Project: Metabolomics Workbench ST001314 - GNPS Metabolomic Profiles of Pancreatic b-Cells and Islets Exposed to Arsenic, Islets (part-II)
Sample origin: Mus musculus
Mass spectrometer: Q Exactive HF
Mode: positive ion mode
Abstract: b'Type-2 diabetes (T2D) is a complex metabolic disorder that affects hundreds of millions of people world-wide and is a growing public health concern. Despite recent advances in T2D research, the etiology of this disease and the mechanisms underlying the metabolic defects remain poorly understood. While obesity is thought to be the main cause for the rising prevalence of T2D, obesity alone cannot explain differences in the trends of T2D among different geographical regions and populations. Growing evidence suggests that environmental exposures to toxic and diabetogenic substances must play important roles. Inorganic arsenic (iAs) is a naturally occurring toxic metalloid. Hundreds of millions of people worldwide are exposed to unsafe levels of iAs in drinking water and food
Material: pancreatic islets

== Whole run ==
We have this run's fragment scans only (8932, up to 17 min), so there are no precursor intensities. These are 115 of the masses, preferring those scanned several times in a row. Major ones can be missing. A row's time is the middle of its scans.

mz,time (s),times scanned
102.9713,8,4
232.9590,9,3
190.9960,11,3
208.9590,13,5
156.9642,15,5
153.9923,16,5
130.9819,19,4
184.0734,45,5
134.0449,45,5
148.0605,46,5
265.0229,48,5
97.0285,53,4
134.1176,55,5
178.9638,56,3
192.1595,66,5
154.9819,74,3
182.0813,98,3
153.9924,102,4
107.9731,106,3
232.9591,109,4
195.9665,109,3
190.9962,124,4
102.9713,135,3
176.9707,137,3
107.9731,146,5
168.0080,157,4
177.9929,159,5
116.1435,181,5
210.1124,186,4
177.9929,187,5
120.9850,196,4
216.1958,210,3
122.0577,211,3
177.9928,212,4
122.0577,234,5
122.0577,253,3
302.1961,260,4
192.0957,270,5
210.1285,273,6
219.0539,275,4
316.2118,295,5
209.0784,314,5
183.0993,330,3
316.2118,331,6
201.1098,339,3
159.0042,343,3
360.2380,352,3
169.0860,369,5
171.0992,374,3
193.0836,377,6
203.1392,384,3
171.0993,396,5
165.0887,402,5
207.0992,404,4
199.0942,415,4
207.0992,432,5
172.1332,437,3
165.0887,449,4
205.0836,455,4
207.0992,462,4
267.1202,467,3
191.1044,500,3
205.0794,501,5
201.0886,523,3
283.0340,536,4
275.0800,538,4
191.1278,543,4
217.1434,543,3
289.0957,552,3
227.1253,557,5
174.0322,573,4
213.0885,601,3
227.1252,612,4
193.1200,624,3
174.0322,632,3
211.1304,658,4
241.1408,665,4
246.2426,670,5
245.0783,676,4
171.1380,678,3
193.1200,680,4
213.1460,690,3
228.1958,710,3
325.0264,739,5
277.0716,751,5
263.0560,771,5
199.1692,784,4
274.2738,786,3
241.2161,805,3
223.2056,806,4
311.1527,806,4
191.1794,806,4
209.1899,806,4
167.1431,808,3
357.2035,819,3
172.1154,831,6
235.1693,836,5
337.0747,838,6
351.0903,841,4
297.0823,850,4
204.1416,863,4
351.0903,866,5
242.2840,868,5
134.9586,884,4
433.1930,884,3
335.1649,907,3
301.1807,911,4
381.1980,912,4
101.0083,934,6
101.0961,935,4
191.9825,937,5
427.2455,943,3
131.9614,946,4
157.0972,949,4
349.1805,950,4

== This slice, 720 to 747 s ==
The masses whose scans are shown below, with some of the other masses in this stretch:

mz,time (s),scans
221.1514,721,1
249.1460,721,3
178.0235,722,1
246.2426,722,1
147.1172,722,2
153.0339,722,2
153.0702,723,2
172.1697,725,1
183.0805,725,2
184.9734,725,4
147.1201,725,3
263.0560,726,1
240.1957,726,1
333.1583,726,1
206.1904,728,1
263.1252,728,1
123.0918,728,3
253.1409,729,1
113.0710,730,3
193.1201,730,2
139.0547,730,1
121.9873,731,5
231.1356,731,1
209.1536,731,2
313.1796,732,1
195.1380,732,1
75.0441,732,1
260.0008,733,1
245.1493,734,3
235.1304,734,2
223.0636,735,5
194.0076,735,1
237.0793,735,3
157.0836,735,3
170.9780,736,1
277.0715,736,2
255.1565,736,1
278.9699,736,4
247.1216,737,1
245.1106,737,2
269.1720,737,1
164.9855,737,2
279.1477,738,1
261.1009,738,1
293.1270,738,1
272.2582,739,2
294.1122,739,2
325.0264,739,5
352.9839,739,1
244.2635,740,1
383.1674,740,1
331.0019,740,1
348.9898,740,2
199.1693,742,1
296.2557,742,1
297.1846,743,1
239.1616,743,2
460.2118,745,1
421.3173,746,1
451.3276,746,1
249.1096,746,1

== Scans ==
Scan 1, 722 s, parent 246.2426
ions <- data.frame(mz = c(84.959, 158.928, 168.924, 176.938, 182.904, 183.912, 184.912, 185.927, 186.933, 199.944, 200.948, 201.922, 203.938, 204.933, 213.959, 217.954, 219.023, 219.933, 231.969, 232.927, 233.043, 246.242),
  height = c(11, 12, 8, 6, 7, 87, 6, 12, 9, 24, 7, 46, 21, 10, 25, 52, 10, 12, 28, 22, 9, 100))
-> Best ion formula, uncertain: C14H32NO2+. Some main peaks are unassigned, so the spectrum may be mixed.

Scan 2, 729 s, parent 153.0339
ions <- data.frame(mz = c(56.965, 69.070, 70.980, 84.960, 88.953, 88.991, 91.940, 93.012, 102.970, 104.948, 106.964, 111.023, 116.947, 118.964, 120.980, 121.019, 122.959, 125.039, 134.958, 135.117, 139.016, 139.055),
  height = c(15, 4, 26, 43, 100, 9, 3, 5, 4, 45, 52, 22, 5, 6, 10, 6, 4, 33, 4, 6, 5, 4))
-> Mass differences fit CO to 125.039, C2H2O to 111.023. Formula: undetermined. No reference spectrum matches.

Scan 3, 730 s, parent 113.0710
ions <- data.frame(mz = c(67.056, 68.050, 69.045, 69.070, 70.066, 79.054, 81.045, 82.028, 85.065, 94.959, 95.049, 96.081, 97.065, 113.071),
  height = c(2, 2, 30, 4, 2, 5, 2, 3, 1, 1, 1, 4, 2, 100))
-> Ion C5H9N2O+, likely [M+H]+ of C5H8N2O; structure open. Confidence 0.84.
Ranked candidates for C5H8N2O [M+H]+: OCCn1ccnc1 (32%); morpholine-4-carbonitrile, N#CN1CCOCC1 (4%); none of these (64%)
Fragment ions: m/z 113.071 C5H9N2O+ (precursor); m/z 82.028 C4H4NO+ (CH5N lost); m/z 81.045 C4H5N2+ (CH4O lost); m/z 70.066 C4H8N+ (HNCO lost); m/z 69.045 C3H5N2+ (C2H4O lost); m/z 68.050 C4H6N+ (CH3NO lost)

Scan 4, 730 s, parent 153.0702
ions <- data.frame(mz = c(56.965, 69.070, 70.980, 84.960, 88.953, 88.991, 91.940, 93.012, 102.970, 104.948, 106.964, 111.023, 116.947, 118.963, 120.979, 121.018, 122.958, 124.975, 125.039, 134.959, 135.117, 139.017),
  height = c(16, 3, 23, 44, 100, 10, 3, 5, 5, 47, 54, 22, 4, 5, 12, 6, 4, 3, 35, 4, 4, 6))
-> Mass differences fit C2H4 to 125.039, C3H6 to 111.023. Formula: undetermined. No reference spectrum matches.

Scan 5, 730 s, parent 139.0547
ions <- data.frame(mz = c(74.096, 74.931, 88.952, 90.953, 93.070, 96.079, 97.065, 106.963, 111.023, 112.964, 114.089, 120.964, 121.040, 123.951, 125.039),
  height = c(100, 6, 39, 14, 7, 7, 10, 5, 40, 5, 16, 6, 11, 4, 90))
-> Mass differences fit C2H4 to 111.023. Formula: undetermined. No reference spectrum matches.

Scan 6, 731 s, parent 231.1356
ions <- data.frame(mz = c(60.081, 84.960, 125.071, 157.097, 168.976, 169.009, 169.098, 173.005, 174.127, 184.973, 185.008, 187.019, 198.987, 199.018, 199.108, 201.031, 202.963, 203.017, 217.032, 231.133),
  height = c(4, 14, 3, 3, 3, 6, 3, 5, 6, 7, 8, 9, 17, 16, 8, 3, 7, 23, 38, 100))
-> Mass differences fit CH4O to 199.108. Formula: undetermined. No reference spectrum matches.

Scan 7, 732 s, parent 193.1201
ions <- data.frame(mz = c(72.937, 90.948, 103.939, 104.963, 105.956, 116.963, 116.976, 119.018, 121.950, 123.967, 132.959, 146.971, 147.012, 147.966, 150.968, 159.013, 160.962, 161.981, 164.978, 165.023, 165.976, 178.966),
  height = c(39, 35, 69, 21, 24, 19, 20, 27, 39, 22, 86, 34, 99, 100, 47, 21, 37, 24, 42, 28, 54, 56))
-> Reads as inorganic or metal-containing ion. Confidence 0.80.

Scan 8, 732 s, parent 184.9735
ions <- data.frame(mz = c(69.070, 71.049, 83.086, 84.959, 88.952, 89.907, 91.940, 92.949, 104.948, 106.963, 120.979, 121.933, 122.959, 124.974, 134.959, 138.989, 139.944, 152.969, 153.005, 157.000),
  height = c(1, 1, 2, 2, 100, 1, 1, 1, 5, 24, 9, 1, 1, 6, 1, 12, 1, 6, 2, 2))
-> Reads as inorganic or metal-containing ion. Confidence 0.80.

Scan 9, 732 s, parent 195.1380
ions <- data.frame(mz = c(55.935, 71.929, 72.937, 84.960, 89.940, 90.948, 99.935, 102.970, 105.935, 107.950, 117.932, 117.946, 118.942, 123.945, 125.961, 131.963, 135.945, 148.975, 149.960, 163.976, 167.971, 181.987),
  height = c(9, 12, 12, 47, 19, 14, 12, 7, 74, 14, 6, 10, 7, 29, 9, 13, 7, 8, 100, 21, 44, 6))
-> Reads as inorganic or metal-containing ion. Confidence 0.80.

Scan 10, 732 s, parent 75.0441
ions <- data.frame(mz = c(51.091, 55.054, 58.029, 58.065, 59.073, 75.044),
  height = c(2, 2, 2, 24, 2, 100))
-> Ion C3H7O2+, likely [M+H]+ of C3H6O2; structure open.

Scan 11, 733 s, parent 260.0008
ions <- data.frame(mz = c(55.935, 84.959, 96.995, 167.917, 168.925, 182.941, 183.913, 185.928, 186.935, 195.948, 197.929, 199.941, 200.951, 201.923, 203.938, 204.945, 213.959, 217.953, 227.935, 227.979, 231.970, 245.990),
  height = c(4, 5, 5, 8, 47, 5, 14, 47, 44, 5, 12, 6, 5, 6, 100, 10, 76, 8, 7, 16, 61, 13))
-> Reads as inorganic or metal-containing ion. Confidence 0.80.

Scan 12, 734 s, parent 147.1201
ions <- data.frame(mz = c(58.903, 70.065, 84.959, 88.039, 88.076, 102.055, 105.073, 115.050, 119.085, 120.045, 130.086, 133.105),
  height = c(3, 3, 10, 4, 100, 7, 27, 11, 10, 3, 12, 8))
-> Best ion formula, uncertain: C8H19S+. Some main peaks are unassigned, so the spectrum may be mixed.

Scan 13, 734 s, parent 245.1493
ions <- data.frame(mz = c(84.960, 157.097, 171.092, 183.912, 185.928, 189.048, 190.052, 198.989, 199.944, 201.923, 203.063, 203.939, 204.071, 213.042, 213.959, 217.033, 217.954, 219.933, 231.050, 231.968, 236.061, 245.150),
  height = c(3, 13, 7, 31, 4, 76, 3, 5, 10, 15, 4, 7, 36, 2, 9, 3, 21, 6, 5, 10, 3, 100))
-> Best ion formula, uncertain: C11H21N2O4+. The call may need more than this one scan. Some main peaks are unassigned, so the spectrum may be mixed.

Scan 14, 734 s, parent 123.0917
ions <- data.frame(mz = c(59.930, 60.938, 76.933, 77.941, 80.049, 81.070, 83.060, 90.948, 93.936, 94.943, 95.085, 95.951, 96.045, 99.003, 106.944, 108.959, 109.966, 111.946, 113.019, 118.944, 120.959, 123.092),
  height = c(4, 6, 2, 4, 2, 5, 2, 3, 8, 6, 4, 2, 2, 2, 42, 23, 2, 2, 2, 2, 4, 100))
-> Best ion formula, uncertain: C7H11N2+. The call may need more than this one scan.

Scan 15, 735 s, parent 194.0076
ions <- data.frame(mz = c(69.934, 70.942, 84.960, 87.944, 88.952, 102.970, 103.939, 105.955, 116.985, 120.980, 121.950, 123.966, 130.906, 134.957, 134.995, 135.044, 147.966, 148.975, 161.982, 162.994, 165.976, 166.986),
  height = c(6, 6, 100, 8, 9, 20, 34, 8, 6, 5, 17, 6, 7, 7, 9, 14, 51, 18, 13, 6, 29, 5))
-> Reads as inorganic or metal-containing ion. Confidence 0.80.

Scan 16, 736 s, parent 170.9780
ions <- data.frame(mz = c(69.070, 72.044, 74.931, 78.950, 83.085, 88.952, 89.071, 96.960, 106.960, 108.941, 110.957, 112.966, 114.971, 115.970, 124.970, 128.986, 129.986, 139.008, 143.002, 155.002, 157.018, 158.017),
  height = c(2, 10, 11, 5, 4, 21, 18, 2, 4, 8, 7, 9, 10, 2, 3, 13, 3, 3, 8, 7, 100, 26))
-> Formula: undetermined. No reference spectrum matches.

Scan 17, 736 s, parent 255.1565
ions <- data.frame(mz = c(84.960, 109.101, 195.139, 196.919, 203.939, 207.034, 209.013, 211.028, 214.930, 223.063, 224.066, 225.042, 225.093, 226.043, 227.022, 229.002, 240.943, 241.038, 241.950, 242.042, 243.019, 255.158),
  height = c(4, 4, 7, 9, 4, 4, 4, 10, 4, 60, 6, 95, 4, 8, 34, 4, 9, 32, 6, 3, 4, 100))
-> Reads as siloxane background ion. Confidence 0.95.

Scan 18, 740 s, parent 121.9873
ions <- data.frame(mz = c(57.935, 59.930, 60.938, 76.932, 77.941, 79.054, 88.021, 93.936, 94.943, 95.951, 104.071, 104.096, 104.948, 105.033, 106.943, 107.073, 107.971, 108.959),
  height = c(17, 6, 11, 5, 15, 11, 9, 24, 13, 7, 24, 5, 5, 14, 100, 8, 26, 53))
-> Reads as inorganic or metal-containing ion. Confidence 0.80.

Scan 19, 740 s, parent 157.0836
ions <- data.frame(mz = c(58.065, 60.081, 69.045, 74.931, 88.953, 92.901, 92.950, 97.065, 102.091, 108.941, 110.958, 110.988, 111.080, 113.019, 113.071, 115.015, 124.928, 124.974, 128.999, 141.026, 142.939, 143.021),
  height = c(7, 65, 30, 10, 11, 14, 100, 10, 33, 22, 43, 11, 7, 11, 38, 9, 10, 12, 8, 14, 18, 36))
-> Formula: undetermined. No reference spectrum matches.

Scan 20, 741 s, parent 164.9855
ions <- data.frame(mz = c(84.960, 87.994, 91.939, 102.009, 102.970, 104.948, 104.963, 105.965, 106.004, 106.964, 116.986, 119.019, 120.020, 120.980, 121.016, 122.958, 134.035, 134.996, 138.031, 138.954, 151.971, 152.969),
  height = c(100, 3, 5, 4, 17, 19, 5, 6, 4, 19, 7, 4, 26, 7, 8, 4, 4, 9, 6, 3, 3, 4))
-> Reads as inorganic or metal-containing ion. Confidence 0.80.

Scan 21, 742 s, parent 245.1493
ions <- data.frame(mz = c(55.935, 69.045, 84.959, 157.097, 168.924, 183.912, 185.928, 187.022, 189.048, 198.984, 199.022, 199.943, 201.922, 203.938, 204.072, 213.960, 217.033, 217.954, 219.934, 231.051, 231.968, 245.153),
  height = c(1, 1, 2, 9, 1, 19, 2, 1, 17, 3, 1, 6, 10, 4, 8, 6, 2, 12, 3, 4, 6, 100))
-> Formula: undetermined. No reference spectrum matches.

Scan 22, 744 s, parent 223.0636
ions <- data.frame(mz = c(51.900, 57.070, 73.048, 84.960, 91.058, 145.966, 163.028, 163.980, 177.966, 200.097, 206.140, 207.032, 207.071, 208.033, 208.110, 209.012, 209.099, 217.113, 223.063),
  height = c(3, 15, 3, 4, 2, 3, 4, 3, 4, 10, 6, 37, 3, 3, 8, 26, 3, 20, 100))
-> Reads as metal adduct ion. Confidence 0.68.

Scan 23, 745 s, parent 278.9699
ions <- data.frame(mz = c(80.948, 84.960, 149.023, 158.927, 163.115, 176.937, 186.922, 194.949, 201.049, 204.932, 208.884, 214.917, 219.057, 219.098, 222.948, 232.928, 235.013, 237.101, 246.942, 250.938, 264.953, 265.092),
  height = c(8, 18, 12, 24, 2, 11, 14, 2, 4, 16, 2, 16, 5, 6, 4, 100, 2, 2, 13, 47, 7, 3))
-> Reads as inorganic or metal-containing ion. Confidence 0.80.

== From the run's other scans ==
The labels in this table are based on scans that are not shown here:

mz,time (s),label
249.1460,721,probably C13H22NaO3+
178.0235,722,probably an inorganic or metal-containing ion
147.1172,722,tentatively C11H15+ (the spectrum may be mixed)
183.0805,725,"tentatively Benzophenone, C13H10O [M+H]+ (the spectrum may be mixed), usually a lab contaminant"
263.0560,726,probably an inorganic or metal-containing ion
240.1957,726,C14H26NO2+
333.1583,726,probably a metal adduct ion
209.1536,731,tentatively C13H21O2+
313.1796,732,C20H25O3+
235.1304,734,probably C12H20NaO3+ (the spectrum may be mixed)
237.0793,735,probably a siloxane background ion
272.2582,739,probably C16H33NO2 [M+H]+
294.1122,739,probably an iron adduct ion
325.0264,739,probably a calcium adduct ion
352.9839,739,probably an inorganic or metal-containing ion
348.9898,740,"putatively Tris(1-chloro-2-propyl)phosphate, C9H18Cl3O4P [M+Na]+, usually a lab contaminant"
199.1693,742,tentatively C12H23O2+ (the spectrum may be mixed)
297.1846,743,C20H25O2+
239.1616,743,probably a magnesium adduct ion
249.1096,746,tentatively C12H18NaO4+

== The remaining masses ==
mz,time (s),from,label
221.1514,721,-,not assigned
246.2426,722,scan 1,tentatively C14H32NO2+ (the spectrum may be mixed)
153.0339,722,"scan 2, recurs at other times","not assigned (perhaps background, or a peak's tail)"
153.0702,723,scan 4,not assigned
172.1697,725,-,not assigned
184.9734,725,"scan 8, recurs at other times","probably an inorganic or metal-containing ion (perhaps background, or a peak's tail)"
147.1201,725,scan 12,tentatively C8H19S+ (the spectrum may be mixed)
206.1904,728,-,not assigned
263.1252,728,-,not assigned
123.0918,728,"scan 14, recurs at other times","tentatively C7H11N2+ (perhaps background, or a peak's tail)"
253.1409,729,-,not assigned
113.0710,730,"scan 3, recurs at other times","probably C5H8N2O [M+H]+ (perhaps background, or a peak's tail)"
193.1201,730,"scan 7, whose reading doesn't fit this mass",not assigned
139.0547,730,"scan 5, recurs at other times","not assigned (perhaps background, or a peak's tail)"
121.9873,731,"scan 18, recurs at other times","probably an inorganic or metal-containing ion (perhaps background, or a peak's tail)"
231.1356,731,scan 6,not assigned
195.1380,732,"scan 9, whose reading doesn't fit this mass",not assigned
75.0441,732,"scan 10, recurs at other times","probably C3H6O2 [M+H]+ (perhaps background, or a peak's tail)"
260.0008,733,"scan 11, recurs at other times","probably an inorganic or metal-containing ion (perhaps background, or a peak's tail)"
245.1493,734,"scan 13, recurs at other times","tentatively C11H21N2O4+ (the spectrum may be mixed) (perhaps background, or a peak's tail)"
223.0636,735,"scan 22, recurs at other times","probably a metal adduct ion (perhaps background, or a peak's tail)"
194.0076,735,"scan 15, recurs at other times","probably an inorganic or metal-containing ion (perhaps background, or a peak's tail)"
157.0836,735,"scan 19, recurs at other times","not assigned (perhaps background, or a peak's tail)"
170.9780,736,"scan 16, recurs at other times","not assigned (perhaps background, or a peak's tail)"
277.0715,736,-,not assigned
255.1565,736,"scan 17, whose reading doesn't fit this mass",not assigned
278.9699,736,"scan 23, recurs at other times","probably an inorganic or metal-containing ion (perhaps background, or a peak's tail)"
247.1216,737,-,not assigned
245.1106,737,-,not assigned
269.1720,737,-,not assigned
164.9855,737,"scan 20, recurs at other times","probably an inorganic or metal-containing ion (perhaps background, or a peak's tail)"
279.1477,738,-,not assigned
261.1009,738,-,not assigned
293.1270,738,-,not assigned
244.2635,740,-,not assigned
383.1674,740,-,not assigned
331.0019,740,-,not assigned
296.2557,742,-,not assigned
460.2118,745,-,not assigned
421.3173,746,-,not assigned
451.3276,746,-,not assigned